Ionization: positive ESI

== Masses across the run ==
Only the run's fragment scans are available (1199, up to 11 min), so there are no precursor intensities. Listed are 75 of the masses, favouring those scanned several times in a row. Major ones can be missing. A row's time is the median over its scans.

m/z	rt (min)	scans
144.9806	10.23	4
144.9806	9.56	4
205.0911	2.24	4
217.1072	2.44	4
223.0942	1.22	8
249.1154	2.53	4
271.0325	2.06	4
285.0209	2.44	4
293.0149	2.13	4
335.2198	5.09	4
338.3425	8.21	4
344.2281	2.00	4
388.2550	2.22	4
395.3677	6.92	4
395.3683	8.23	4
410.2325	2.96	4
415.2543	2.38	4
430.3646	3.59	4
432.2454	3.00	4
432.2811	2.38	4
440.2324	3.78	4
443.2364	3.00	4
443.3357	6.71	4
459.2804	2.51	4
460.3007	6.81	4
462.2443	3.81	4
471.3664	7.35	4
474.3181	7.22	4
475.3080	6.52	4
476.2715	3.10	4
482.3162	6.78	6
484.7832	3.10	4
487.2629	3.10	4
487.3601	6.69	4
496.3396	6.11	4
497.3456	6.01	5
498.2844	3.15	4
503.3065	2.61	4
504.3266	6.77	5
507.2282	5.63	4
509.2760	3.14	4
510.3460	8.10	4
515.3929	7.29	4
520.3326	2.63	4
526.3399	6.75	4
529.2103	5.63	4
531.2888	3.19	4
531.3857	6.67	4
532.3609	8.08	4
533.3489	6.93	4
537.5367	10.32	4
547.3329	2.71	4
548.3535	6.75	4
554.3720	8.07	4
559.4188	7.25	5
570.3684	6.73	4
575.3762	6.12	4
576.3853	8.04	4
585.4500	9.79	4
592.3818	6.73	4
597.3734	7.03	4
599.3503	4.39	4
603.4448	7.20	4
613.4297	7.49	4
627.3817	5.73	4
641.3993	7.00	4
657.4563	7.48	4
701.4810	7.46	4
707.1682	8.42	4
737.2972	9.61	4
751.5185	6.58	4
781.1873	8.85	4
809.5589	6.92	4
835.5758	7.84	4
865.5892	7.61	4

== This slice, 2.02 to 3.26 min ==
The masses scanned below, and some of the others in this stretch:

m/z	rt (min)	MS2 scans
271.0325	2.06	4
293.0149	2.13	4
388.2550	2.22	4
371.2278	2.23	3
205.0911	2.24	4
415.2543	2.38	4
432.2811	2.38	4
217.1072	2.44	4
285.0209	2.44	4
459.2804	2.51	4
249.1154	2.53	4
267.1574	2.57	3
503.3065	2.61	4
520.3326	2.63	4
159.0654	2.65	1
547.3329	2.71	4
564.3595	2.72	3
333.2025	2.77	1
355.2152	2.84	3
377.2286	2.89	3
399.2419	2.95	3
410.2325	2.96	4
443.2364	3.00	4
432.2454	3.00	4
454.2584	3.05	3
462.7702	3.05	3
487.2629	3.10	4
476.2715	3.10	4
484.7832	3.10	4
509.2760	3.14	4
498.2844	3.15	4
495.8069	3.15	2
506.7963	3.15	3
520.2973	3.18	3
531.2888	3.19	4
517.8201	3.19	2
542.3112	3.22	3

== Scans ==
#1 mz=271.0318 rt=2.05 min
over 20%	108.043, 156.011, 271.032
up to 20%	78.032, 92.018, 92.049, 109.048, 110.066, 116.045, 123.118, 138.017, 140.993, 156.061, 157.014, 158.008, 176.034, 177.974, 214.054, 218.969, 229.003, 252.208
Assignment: Formula C9H10N4O2S2, ion [M+H]+. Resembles sulfamethizole (Cc1nnc(NS(=O)(=O)c2ccc(N)cc2)s1) but not peak for peak; possibly an isomer.
Peak formulas, by exact mass: m/z 92.049 C6H6N+; m/z 108.043 C6H6NO+; m/z 156.011 C6H6NO2S+; m/z 271.032 C9H11N4O2S2+ (precursor)

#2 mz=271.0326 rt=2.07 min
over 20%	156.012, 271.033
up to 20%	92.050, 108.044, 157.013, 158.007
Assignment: sulfamethizole, C9H10N4O2S2, [M+H]+, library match (level 2). SMILES Cc1nnc(NS(=O)(=O)c2ccc(N)cc2)s1.
Peak formulas, by exact mass: m/z 108.044 C6H6NO+; m/z 156.012 C6H6NO2S+ from *S(=O)(=O)c1ccc(N)cc1; m/z 271.033 C9H11N4O2S2+ (precursor)

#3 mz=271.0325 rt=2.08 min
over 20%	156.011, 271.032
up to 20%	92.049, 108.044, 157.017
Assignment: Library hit: sulfamethizole; C9H10N4O2S2; [M+H]+; Cc1nnc(NS(=O)(=O)c2ccc(N)cc2)s1.
Peak formulas, by exact mass: m/z 92.049 C6H6N+ from *c1ccc(N)cc1; m/z 108.044 C6H6NO+; m/z 156.011 C6H6NO2S+ from *S(=O)(=O)c1ccc(N)cc1; m/z 271.032 C9H11N4O2S2+ (precursor)

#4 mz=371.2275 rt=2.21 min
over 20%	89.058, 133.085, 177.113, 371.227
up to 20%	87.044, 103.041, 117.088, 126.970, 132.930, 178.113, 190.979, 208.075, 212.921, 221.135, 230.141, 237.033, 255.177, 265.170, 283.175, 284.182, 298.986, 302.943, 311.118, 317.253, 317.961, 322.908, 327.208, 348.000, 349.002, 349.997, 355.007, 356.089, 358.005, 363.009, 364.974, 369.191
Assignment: Ion formula C16H35O9+; adduct and structure open.
Peak formulas, by exact mass: m/z 87.044 C4H7O2+; m/z 133.085 C6H13O3+; m/z 177.113 C8H17O4+; m/z 283.175 C12H27O7+; m/z 371.227 C16H35O9+ (precursor)

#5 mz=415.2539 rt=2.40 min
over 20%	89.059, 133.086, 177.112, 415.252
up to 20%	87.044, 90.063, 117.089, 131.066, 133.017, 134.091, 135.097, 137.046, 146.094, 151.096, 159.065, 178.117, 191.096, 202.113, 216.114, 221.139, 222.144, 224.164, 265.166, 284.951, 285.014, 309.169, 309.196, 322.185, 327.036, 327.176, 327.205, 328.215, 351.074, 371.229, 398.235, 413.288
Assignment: [M+H]+, C18H38O10, OCCOCCOCCOCCOCCOCCOCCOCCOCCO, Nonaethylene glycol [level 2].
Peak formulas, by exact mass: m/z 87.044 C4H7O2+; m/z 89.059 C4H9O2+ from *CCOCCO; m/z 133.086 C6H13O3+ from *CCOCCOCCO; m/z 177.112 C8H17O4+ from *CCOCCOCCOCCO; m/z 371.229 C16H35O9+; m/z 415.252 C18H39O10+ (precursor)

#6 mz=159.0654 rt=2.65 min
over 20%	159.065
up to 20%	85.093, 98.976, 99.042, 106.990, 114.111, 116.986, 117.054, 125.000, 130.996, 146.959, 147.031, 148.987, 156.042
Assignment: Tentative composition C7H11O4+. This spectrum alone may not be enough to confirm it.

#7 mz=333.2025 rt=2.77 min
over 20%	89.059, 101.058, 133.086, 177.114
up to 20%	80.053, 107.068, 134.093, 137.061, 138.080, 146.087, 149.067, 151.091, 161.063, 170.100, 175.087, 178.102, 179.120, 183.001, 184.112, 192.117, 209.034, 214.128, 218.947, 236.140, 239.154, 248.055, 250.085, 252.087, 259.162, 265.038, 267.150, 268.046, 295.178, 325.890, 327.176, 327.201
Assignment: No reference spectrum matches. No confident formula. Low-mass fragments fit 133.086 C6H13O3+, 89.059 C4H9O2+. Often a marker: 133.086 (polyethylene glycol unit), 89.059 (polyethylene glycol unit); isomers are possible.

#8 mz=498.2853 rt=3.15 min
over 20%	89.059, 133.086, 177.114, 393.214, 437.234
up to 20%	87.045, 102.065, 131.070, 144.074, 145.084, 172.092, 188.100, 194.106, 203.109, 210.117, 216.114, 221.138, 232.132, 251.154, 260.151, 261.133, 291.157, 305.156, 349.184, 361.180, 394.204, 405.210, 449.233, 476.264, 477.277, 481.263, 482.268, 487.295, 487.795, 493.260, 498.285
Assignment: Tentative composition C29H40NO6+. This scan alone may not settle the call.
Peak formulas, by exact mass: m/z 87.045 C4H7O2+; m/z 131.070 C6H11O3+; m/z 216.114 C14H16O2+•; m/z 261.133 C12H21O6+; m/z 393.214 C21H31NO6+•; m/z 449.233 C28H33O5+; m/z 498.285 C29H40NO6+ (precursor)

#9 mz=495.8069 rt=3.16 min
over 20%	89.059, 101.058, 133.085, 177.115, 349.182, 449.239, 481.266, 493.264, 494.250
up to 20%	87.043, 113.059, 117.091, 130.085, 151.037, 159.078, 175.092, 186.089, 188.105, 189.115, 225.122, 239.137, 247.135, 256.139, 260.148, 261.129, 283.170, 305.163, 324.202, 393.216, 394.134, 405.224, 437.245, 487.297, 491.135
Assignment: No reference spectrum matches. No confident formula. Low-mass fragments fit 117.091 C6H13O2+, 87.043 C4H7O2+.

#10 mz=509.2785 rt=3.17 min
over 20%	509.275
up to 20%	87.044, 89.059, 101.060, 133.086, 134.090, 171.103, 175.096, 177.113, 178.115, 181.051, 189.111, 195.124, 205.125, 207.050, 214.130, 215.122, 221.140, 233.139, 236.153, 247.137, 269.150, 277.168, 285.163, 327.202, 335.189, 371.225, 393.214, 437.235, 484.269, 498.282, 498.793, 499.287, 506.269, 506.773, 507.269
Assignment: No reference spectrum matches. No confident formula. Low-mass fragments fit 133.086 C6H13O3+, 101.060 C5H9O2+, 89.059 C4H9O2+, 87.044 C4H7O2+. Often a marker: 133.086 (polyethylene glycol unit), 89.059 (polyethylene glycol unit); isomers are possible.

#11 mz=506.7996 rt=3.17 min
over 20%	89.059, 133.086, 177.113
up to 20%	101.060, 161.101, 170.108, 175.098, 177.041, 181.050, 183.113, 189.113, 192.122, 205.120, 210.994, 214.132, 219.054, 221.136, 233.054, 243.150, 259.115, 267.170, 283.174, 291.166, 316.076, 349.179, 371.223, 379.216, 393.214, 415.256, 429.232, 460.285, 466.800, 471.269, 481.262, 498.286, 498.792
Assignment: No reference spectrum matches. No confident formula. Low-mass fragments fit 133.086 C6H13O3+, 101.060 C5H9O2+. Often a marker: 133.086 (polyethylene glycol unit); isomers are possible.

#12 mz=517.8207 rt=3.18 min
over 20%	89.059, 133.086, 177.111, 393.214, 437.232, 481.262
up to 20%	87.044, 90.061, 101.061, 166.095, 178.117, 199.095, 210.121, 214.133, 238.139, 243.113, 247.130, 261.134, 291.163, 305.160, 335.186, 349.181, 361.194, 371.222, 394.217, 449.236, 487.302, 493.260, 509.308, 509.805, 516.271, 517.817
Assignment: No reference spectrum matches. No confident formula. Low-mass fragments fit 133.086 C6H13O3+, 89.059 C4H9O2+, 87.044 C4H7O2+. Often a marker: 133.086 (polyethylene glycol unit), 89.059 (polyethylene glycol unit); isomers are possible.

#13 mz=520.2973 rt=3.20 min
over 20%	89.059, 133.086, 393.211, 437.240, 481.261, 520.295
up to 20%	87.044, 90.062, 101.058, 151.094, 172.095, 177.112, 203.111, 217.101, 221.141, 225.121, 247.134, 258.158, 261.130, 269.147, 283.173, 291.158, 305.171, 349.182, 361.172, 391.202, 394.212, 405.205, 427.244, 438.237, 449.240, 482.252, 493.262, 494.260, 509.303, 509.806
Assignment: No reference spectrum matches. No confident formula. Low-mass fragments fit 133.086 C6H13O3+, 87.044 C4H7O2+. Often a marker: 133.086 (polyethylene glycol unit); isomers are possible.

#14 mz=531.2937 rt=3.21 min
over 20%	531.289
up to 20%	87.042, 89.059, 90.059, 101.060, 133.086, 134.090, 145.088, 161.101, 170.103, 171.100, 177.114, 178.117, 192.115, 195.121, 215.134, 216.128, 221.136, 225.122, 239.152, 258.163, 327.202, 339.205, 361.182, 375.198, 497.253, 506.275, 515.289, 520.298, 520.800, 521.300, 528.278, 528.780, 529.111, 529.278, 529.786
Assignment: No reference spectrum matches. No confident formula. Low-mass fragments fit 133.086 C6H13O3+, 101.060 C5H9O2+, 89.059 C4H9O2+. Often a marker: 133.086 (polyethylene glycol unit), 89.059 (polyethylene glycol unit); isomers are possible.

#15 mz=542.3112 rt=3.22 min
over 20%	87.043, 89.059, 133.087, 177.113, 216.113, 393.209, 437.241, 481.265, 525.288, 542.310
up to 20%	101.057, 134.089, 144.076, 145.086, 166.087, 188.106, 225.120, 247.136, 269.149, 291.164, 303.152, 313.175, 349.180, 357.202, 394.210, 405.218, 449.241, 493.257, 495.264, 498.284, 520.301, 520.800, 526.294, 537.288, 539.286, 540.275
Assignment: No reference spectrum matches. No confident formula. Low-mass fragments fit 145.086 C7H13O3+, 144.076 C5H10N3O2+, 89.059 C4H9O2+. Often a marker: 89.059 (polyethylene glycol unit); isomers are possible.

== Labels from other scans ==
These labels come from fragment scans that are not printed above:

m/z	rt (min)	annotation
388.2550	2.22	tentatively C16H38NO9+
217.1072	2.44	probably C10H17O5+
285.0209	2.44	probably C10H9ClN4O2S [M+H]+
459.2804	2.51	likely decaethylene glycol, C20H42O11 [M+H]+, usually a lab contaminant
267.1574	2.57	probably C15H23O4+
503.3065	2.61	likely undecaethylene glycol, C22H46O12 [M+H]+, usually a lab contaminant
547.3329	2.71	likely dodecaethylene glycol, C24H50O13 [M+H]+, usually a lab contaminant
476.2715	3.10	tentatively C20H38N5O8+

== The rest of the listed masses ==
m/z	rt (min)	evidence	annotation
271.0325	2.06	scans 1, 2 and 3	putatively sulfamethizole, C9H10N4O2S2 [M+H]+, often an added standard
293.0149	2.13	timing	probably [M+Na]+ of the molecule that gives 271.0325 (putatively sulfamethizole), often an added standard
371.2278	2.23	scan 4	C16H35O9+, in a PEG-type series, so probably a contaminant
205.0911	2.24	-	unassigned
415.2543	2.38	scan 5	putatively Nonaethylene glycol, C18H38O10 [M+H]+, usually a lab contaminant
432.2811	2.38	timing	probably [M+NH4]+ of the molecule that gives 415.2543 (putatively Nonaethylene glycol), usually a lab contaminant
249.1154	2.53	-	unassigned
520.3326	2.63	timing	probably [M+NH4]+ of the molecule that gives 503.3065 (likely undecaethylene glycol), usually a lab contaminant
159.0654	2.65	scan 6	tentatively C7H11O4+
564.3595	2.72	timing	probably [M+NH4]+ of the molecule that gives 547.3329 (likely dodecaethylene glycol), usually a lab contaminant
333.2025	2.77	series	likely an ethoxylated polymer, one of a series 44.026 Da apart in neutral mass
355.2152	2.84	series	likely an ethoxylated polymer, one of a series 44.026 Da apart in neutral mass
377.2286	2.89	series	likely an ethoxylated polymer, one of a series 44.026 Da apart in neutral mass
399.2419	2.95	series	likely an ethoxylated polymer, one of a series 44.026 Da apart in neutral mass
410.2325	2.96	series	likely an ethoxylated polymer, one of a series 44.026 Da apart in neutral mass
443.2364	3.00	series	likely an ethoxylated polymer, one of a series 44.026 Da apart in neutral mass
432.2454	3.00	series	likely an ethoxylated polymer, one of a series 44.026 Da apart in neutral mass
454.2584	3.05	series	likely an ethoxylated polymer, one of a series 44.026 Da apart in neutral mass
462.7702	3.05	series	likely an ethoxylated polymer, one of a series 44.026 Da apart in neutral mass
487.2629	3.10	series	likely an ethoxylated polymer, one of a series 44.026 Da apart in neutral mass
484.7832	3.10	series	likely an ethoxylated polymer, one of a series 44.026 Da apart in neutral mass
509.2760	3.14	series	likely an ethoxylated polymer, one of a series 44.026 Da apart in neutral mass
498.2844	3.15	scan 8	tentatively C29H40NO6+, in a PEG-type series, so probably a contaminant
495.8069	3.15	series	likely an ethoxylated polymer, one of a series 44.026 Da apart in neutral mass
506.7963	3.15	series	likely an ethoxylated polymer, one of a series 44.026 Da apart in neutral mass
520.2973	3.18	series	likely an ethoxylated polymer, one of a series 44.026 Da apart in neutral mass
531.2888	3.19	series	likely an ethoxylated polymer, one of a series 44.026 Da apart in neutral mass
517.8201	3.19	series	likely an ethoxylated polymer, one of a series 44.026 Da apart in neutral mass
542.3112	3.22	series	likely an ethoxylated polymer, one of a series 44.026 Da apart in neutral mass

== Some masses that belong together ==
- At 2.06 min, 2 masses probably come from one molecule, putatively sulfamethizole (C9H10N4O2S2), often an added standard: 271.0325 [M+H]+ and 293.0149 [M+Na]+.
- At 2.38 min, 2 masses probably come from one molecule, putatively Nonaethylene glycol (C18H38O10), usually a lab contaminant: 415.2543 [M+H]+ and 432.2811 [M+NH4]+.
- At 2.61 min, 2 masses probably come from one molecule, likely undecaethylene glycol (C22H46O12), usually a lab contaminant: 503.3065 [M+H]+ and 520.3326 [M+NH4]+.
- At 2.71 min, 2 masses probably come from one molecule, likely dodecaethylene glycol (C24H50O13), usually a lab contaminant: 547.3329 [M+H]+ and 564.3595 [M+NH4]+.